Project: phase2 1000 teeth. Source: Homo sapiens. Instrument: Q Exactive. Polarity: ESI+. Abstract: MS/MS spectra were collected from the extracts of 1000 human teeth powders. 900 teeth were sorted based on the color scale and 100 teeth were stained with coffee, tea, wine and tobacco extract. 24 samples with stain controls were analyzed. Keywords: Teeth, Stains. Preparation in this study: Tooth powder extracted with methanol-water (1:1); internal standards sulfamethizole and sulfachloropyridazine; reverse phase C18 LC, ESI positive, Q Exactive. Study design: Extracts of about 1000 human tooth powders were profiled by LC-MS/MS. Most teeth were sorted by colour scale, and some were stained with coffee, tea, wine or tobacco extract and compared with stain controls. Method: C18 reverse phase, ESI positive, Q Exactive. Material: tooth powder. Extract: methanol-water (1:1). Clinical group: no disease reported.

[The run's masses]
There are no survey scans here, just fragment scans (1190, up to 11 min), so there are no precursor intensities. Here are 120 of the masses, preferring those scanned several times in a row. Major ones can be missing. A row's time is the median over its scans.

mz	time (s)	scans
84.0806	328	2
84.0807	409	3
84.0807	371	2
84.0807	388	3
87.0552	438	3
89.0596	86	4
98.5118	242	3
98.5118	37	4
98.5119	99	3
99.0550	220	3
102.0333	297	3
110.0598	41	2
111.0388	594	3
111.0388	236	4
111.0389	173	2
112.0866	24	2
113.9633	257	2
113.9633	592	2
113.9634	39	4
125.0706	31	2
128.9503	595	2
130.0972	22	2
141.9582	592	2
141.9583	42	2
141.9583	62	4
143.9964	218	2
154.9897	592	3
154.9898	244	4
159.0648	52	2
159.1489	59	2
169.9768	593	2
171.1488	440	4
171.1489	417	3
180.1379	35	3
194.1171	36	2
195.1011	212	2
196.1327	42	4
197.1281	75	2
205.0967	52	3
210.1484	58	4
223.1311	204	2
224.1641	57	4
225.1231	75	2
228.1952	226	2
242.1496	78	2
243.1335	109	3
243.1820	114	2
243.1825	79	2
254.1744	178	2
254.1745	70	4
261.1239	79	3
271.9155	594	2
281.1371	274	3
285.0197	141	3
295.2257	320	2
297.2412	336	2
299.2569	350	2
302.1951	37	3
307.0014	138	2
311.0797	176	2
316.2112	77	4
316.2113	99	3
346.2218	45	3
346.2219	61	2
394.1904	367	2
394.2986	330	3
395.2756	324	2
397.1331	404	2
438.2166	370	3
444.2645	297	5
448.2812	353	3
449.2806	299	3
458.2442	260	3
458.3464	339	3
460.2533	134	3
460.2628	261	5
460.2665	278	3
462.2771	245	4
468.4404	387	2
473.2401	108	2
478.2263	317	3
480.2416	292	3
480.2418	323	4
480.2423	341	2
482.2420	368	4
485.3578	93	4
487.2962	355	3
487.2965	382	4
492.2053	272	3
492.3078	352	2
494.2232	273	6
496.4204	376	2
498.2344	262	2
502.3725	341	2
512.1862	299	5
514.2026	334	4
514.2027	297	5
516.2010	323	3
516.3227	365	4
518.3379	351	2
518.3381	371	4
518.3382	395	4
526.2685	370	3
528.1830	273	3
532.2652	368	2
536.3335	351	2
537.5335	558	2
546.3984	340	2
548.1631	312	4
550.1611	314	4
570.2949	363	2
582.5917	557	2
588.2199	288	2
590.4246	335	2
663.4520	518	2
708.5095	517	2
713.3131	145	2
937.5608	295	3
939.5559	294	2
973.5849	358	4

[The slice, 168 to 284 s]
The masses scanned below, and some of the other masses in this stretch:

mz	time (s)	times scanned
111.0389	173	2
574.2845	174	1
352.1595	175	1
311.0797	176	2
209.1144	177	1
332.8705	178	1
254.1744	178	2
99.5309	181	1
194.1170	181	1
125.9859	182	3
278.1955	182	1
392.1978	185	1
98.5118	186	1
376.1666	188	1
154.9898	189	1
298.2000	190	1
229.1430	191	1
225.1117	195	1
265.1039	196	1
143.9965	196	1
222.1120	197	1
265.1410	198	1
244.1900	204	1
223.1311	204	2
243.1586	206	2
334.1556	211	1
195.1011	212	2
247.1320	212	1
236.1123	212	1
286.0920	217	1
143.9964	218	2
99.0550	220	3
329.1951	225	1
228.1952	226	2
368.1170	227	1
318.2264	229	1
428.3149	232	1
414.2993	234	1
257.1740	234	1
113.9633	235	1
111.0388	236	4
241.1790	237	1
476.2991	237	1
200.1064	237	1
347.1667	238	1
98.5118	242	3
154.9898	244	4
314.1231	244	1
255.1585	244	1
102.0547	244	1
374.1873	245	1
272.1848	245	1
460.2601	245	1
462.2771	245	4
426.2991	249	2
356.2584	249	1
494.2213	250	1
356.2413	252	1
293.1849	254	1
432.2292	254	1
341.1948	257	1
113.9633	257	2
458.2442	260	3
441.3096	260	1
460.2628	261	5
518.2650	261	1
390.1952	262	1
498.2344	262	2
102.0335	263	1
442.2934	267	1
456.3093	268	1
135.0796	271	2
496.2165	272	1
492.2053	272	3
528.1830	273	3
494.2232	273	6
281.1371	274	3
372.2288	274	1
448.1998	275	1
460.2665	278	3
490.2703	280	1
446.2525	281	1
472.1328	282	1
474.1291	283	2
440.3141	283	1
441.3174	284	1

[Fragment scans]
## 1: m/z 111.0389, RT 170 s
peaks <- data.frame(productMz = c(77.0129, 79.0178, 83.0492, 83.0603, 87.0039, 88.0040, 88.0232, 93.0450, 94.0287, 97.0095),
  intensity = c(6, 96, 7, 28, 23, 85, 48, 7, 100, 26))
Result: No confident match or formula.

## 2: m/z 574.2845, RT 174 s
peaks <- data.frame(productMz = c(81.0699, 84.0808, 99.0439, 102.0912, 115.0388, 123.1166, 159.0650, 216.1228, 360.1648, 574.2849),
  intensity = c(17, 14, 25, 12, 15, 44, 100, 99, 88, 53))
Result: Best ion formula, uncertain: C27H44NO12+. Estimated probability 0.78.
Annotated peaks:
- 574.2849 precursor
- 360.1648 C16H26NO8+
- 216.1228 C10H18NO4+
- 159.0650 C7H11O4+
- 123.1166 C9H15+
- 115.0388 C5H7O3+
- 102.0912 C5H12NO+
- 99.0439 C5H7O2+
- 84.0808 C5H10N+
- 81.0699 C6H9+

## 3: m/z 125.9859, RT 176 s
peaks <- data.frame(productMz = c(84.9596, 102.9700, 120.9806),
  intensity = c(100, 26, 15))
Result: Likely calcium adduct ion: CaC3H4NO2+. Estimated probability 0.65.

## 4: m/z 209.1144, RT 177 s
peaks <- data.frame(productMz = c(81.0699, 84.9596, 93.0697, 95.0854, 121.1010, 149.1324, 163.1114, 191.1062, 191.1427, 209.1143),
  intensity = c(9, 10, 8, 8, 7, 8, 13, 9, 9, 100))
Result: Best ion formula, uncertain: C10H18NaO3+. This scan alone may not settle the call. Estimated probability 0.87.
Ranked candidates for C10H18O3 [M+Na]+:
- 10-oxocapric acid, O=CCCCCCCCCC(=O)O: 0.07
- 9-oxo capric acid, CC(=O)CCCCCCCC(=O)O: 0.05
- something else: 0.88
Annotated peaks:
- 209.1143 precursor
- 121.1010 C9H13+
- 95.0854 C7H11+
- 93.0697 C7H9+
- 81.0699 C6H9+

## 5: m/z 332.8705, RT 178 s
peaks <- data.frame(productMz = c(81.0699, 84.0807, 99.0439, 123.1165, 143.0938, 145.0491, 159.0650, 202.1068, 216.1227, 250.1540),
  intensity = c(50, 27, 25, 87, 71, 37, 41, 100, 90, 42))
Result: Small ions: 123.1165 C9H15+, 99.0439 C5H7O2+, 84.0807 C5H10N+, 81.0699 C6H9+.

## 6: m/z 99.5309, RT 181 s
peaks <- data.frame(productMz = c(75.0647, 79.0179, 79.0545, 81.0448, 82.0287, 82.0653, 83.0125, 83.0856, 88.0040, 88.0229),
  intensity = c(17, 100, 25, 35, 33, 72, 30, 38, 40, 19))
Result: No confident match or formula.

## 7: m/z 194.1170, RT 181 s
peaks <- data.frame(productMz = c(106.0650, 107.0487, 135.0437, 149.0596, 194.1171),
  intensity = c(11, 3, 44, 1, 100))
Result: [M+H]+ of C11H15NO2; best candidate, uncertain: 2-phenyl-2-(propylamino)acetic acid, CCCNC(C(=O)O)c1ccccc1. Estimated probability 0.51.
Ranked candidates for C11H15NO2 [M+H]+:
- 2-phenyl-2-(propylamino)acetic acid, CCCNC(C(=O)O)c1ccccc1: 0.51
- 2-phenyl-2-(propan-2-ylamino)acetic acid, CC(C)NC(C(=O)O)c1ccccc1: 0.03
- something else: 0.46
Annotated peaks:
- 194.1171 precursor
- 135.0437 C8H7O2+
- 107.0487 C7H7O+
- 106.0650 C7H8N+

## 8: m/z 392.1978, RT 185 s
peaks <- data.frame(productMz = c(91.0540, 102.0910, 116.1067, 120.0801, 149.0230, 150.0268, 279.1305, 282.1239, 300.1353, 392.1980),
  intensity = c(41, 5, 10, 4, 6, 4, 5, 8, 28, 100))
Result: Small ions: 120.0801 C8H10N+, 116.1067 C6H14NO+, 102.0910 C5H12NO+, 91.0540 C7H7+.

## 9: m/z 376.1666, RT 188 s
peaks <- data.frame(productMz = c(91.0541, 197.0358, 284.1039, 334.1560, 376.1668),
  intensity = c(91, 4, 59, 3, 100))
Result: Small ions: 91.0541 C7H7+. Formula candidates: C21H27ClNO3+, score 0.18.

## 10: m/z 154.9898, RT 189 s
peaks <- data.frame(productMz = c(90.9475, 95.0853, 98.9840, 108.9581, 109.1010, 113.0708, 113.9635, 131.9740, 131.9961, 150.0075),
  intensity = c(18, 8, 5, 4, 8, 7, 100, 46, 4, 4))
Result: Likely inorganic or metal-containing ion. Estimated probability 0.80.

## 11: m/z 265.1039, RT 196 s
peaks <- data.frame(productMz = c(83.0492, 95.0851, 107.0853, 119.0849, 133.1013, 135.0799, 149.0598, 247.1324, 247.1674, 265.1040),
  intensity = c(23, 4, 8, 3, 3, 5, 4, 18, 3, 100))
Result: Likely formula C12H18O5 ([M+Na]+, ion C12H18NaO5+). This scan alone may not settle the call. Estimated probability 0.92.
Annotated peaks:
- 265.1040 precursor
- 149.0598 C9H9O2+
- 135.0799 C9H11O+
- 133.1013 C10H13+
- 119.0849 C9H11+
- 107.0853 C8H11+
- 95.0851 C7H11+
- 83.0492 C5H7O+

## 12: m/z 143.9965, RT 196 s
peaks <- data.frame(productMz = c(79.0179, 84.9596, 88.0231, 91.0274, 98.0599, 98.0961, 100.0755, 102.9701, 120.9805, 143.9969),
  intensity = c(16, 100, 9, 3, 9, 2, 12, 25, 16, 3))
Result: Likely calcium adduct ion: CaC3H6NO3+. Estimated probability 0.58.

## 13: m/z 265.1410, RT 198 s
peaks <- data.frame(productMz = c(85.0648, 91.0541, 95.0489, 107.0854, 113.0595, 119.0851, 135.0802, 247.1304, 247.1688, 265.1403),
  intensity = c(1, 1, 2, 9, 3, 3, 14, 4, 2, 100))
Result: Best ion formula, uncertain: C13H22NaO4+. Estimated probability 0.51.
Annotated peaks:
- 265.1403 precursor
- 247.1304 C13H20NaO3+
- 135.0802 C9H11O+
- 119.0851 C9H11+
- 113.0595 C6H9O2+
- 107.0854 C8H11+
- 95.0489 C6H7O+
- 91.0541 C7H7+
- 85.0648 C5H9O+

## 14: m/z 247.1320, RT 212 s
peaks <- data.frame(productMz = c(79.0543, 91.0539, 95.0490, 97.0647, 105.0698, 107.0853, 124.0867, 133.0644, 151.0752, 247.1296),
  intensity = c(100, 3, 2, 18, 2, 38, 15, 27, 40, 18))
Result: Likely formula C15H18O3 ([M+H]+, ion C15H19O3+). Estimated probability 0.92. Likely class: Benzene and substituted derivatives.
Annotated peaks:
- 247.1296 precursor
- 151.0752 C9H11O2+
- 133.0644 C9H9O+
- 107.0853 C8H11+
- 97.0647 C6H9O+
- 79.0543 C6H7+

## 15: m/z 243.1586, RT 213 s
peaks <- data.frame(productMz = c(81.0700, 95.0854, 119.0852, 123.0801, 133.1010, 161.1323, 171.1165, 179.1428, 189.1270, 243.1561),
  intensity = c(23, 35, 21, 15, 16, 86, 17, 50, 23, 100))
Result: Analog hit: Dodecanedioic acid | O=C(O)CCCCCCCCCCC(=O)O | [M+H]+ | delta +12.0000 | +C. Likely C13H22O4, observed as [M+H]+. Treat the relationship as a lead only.
Annotated peaks:
- 243.1561 precursor
- 189.1270 C13H17O+
- 179.1428 C12H19O+
- 171.1165 C13H15+
- 161.1323 C12H17+
- 133.1010 C10H13+
- 123.0801 C8H11O+
- 119.0852 C9H11+
- 95.0854 C7H11+
- 81.0700 C6H9+

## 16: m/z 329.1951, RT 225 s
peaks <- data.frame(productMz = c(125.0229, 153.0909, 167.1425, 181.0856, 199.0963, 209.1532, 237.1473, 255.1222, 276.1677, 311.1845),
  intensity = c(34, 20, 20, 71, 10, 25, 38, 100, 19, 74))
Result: Composition C17H29O6+; not identified further. Estimated probability 0.98.
Annotated peaks:
- 311.1845 C17H27O5+
- 255.1222 C13H19O5+
- 237.1473 C14H21O3+
- 209.1532 C13H21O2+
- 199.0963 C10H15O4+
- 181.0856 C10H13O3+
- 167.1425 C11H19O+
- 153.0909 C9H13O2+
- 125.0229 C6H5O3+

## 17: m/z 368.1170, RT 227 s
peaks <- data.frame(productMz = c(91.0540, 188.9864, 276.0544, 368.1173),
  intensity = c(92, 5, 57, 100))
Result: Likely formula C19H24Cl2NO2 ([M]+, ion C19H24Cl2NO2+). Estimated probability 0.90. Likely class: Benzene and substituted derivatives.
Ranked candidates for C19H24Cl2NO2 [M]+:
- C[N+](C)(CCOCCOc1ccc(Cl)cc1Cl)Cc1ccccc1 (in silico): 0.22
- something else: 0.78
Annotated peaks:
- 368.1173 precursor
- 276.0544 C12H16Cl2NO2+
- 188.9864 C8H7Cl2O+
- 91.0540 C7H7+

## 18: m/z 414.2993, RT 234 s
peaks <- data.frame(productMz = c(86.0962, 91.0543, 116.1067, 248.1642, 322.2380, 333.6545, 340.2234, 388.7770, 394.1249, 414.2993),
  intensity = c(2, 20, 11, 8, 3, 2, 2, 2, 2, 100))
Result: Composition C26H40NO3+; not identified further. Estimated probability 1.00.
Annotated peaks:
- 414.2993 precursor
- 322.2380 C19H32NO3+
- 248.1642 C15H22NO2+
- 116.1067 C6H14NO+
- 91.0543 C7H7+
- 86.0962 C5H12N+

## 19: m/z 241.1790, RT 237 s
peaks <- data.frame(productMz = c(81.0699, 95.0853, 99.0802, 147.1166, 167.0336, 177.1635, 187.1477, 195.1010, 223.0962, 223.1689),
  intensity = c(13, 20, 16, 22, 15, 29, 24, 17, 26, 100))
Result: Likely formula C14H24O3 ([M+H]+, ion C14H25O3+). Estimated probability 0.93.
Annotated peaks:
- 223.1689 C14H23O2+
- 187.1477 C14H19+
- 177.1635 C13H21+
- 147.1166 C11H15+
- 99.0802 C6H11O+
- 95.0853 C7H11+
- 81.0699 C6H9+

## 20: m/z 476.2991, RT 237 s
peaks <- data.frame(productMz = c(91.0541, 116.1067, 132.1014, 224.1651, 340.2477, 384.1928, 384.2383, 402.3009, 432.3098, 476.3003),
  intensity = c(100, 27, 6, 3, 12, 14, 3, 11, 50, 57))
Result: Likely formula C27H41NO6 ([M+H]+, ion C27H42NO6+). Estimated probability 0.74.
Annotated peaks:
- 476.3003 precursor
- 432.3098 C26H42NO4+
- 402.3009 C25H40NO3+
- 340.2477 C19H34NO4+
- 132.1014 C6H14NO2+
- 116.1067 C6H14NO+
- 91.0541 C7H7+

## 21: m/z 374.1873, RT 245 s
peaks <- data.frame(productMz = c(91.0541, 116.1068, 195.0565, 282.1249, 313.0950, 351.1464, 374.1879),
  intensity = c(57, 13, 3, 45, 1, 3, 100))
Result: Formula candidates: C21H29NO3P+, score 0.53. If right, neutral C21H28NO3P, [M+H]+. Under C21H29NO3P+: assigned product ions: 282.1249 C14H21NO3P+, 91.0541 C7H7+.

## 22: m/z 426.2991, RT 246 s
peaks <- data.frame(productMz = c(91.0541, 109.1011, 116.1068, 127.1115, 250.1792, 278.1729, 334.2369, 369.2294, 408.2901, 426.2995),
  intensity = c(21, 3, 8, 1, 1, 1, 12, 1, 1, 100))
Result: Likely formula C27H40NO3 ([M]+, ion C27H40NO3+). Estimated probability 0.75. Likely class: Benzene and substituted derivatives.
Annotated peaks:
- 426.2995 precursor
- 408.2901 C27H38NO2+
- 334.2369 C20H32NO3+
- 127.1115 C8H15O+
- 116.1068 C6H14NO+
- 109.1011 C8H13+
- 91.0541 C7H7+

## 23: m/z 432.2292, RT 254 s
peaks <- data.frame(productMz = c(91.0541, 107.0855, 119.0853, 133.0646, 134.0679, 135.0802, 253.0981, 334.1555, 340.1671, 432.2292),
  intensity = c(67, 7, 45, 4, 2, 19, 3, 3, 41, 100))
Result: Small ions: 135.0802 C9H11O+, 119.0853 C9H11+, 107.0855 C8H11+, 91.0541 C7H7+. Formula candidates: C24H35NO4P+, score 0.14.

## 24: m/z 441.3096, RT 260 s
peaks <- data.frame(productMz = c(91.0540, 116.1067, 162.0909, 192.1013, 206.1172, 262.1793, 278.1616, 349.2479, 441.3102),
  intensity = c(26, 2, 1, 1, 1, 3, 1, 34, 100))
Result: Composition C27H41N2O3+; not identified further. Estimated probability 1.00.
Annotated peaks:
- 441.3102 precursor
- 349.2479 C20H33N2O3+
- 262.1793 C16H24NO2+
- 206.1172 C12H16NO2+
- 116.1067 C6H14NO+
- 91.0540 C7H7+

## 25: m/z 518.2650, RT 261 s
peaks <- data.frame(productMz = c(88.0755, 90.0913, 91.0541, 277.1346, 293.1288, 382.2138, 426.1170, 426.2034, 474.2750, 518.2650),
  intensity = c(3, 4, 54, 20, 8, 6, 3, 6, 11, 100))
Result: Neutral losses: CO2 to 474.2750. Small ions: 91.0541 C7H7+, 90.0913 C4H12NO+, 88.0755 C4H10NO+. Formula candidates: C28H41NO6P+, score 0.44.

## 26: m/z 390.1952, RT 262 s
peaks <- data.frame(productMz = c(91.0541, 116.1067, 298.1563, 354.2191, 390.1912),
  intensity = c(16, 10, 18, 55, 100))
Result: Neutral losses: HCl to 354.2191. Small ions: 116.1067 C6H14NO+, 91.0541 C7H7+.

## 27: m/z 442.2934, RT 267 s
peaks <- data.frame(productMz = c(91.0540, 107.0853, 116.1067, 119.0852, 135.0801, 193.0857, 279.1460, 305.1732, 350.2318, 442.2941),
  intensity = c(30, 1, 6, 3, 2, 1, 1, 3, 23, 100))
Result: Best ion formula, uncertain: C27H40NO4+. Estimated probability 0.81.
Annotated peaks:
- 442.2941 precursor
- 350.2318 C20H32NO4+
- 305.1732 C18H25O4+
- 135.0801 C9H11O+
- 119.0852 C9H11+
- 116.1067 C6H14NO+
- 91.0540 C7H7+

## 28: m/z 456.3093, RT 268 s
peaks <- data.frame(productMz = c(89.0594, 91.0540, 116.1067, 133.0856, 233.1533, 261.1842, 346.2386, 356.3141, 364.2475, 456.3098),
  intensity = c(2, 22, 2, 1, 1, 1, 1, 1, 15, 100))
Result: Composition C28H42NO4+; not identified further. Estimated probability 0.99.
Annotated peaks:
- 456.3098 precursor
- 364.2475 C21H34NO4+
- 233.1533 C15H21O2+
- 116.1067 C6H14NO+
- 91.0540 C7H7+

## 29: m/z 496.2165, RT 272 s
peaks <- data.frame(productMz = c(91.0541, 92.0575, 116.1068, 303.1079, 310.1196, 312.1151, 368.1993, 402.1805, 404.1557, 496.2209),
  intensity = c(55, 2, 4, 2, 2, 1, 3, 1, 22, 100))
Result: Small ions: 116.1068 C6H14NO+, 91.0541 C7H7+.

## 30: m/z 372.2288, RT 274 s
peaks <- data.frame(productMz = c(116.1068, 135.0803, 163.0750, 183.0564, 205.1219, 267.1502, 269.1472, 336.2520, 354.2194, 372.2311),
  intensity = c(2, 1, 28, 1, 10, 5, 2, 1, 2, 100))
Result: Formula candidates: C19H35NO4P+, score 0.52. If right, neutral C19H34NO4P, [M+H]+. Under C19H35NO4P+: fragment formulas: 354.2194 C19H33NO3P+, 135.0803 C9H11O+, 116.1068 C6H14NO+.

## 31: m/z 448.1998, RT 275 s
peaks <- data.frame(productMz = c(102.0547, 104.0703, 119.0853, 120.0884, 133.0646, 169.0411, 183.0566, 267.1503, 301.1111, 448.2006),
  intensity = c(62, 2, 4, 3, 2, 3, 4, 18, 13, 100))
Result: Small ions: 119.0853 C9H11+, 102.0547 C4H8NO2+.

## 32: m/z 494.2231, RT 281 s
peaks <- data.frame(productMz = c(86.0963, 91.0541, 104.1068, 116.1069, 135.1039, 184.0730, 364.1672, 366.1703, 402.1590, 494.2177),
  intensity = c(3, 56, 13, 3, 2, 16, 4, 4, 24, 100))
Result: Small ions: 116.1069 C6H14NO+, 104.1068 C5H14NO+, 91.0541 C7H7+, 86.0963 C5H12N+.

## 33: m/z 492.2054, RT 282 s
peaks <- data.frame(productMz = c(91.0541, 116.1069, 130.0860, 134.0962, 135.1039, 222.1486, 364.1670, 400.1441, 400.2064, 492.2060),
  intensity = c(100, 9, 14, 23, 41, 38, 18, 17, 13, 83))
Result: Small ions: 134.0962 C9H12N+, 130.0860 C6H12NO2+, 116.1069 C6H14NO+, 91.0541 C7H7+.

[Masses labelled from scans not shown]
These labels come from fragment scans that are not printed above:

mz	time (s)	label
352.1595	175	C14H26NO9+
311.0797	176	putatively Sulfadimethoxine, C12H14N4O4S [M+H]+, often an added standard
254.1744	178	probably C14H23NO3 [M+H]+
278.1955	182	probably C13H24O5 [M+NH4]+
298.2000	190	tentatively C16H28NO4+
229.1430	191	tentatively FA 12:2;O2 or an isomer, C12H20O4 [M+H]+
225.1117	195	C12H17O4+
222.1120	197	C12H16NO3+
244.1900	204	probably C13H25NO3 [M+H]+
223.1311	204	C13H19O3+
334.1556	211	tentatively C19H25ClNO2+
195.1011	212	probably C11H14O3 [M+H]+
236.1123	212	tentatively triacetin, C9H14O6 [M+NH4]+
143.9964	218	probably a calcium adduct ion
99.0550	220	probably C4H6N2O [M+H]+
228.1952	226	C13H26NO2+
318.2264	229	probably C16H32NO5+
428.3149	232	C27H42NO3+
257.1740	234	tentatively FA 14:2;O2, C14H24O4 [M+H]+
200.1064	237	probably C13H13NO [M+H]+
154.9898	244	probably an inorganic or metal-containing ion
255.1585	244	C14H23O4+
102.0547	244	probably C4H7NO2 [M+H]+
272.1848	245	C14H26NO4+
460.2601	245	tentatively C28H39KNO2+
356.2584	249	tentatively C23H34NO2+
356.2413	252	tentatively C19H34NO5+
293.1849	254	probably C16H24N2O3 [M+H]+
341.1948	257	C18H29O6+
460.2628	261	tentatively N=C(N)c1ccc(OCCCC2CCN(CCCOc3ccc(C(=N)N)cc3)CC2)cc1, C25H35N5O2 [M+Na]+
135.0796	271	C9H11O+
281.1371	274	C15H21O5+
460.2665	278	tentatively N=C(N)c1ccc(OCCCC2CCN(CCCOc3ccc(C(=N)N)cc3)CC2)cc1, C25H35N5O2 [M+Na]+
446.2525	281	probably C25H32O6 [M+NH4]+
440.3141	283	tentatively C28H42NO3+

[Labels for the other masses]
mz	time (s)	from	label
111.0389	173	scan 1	unassigned
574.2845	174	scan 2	tentatively C27H44NO12+
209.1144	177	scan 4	tentatively C10H18NaO3+
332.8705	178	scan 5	unassigned
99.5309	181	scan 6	unassigned
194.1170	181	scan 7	tentatively 2-phenyl-2-(propylamino)acetic acid, C11H15NO2 [M+H]+
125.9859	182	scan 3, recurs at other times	probably a calcium adduct ion (perhaps background, or a peak's tail)
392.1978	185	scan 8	unassigned
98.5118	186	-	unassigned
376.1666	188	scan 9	unassigned
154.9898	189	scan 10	probably an inorganic or metal-containing ion
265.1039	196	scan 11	probably C12H18O5 [M+Na]+
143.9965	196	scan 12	probably a calcium adduct ion
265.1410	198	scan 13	tentatively C13H22NaO4+
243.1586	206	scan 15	probably C13H22O4 [M+H]+
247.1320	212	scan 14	probably C15H18O3 [M+H]+
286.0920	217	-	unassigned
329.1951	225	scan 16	C17H29O6+
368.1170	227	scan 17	probably C19H24Cl2NO2 [M]+
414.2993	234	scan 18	C26H40NO3+
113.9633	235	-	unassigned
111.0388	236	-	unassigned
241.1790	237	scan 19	probably C14H24O3 [M+H]+
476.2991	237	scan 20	probably C27H41NO6 [M+H]+
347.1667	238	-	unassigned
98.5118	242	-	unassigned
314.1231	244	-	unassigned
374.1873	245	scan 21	unassigned
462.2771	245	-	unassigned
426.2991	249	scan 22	probably C27H40NO3 [M]+
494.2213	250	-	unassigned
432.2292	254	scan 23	unassigned
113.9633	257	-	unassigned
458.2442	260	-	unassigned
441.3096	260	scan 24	C27H41N2O3+
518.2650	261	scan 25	unassigned
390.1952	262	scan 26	unassigned
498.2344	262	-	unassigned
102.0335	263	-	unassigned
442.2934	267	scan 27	tentatively C27H40NO4+
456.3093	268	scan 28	C28H42NO4+
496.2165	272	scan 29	unassigned
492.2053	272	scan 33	unassigned
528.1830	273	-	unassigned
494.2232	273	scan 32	unassigned
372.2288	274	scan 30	unassigned
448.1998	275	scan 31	unassigned
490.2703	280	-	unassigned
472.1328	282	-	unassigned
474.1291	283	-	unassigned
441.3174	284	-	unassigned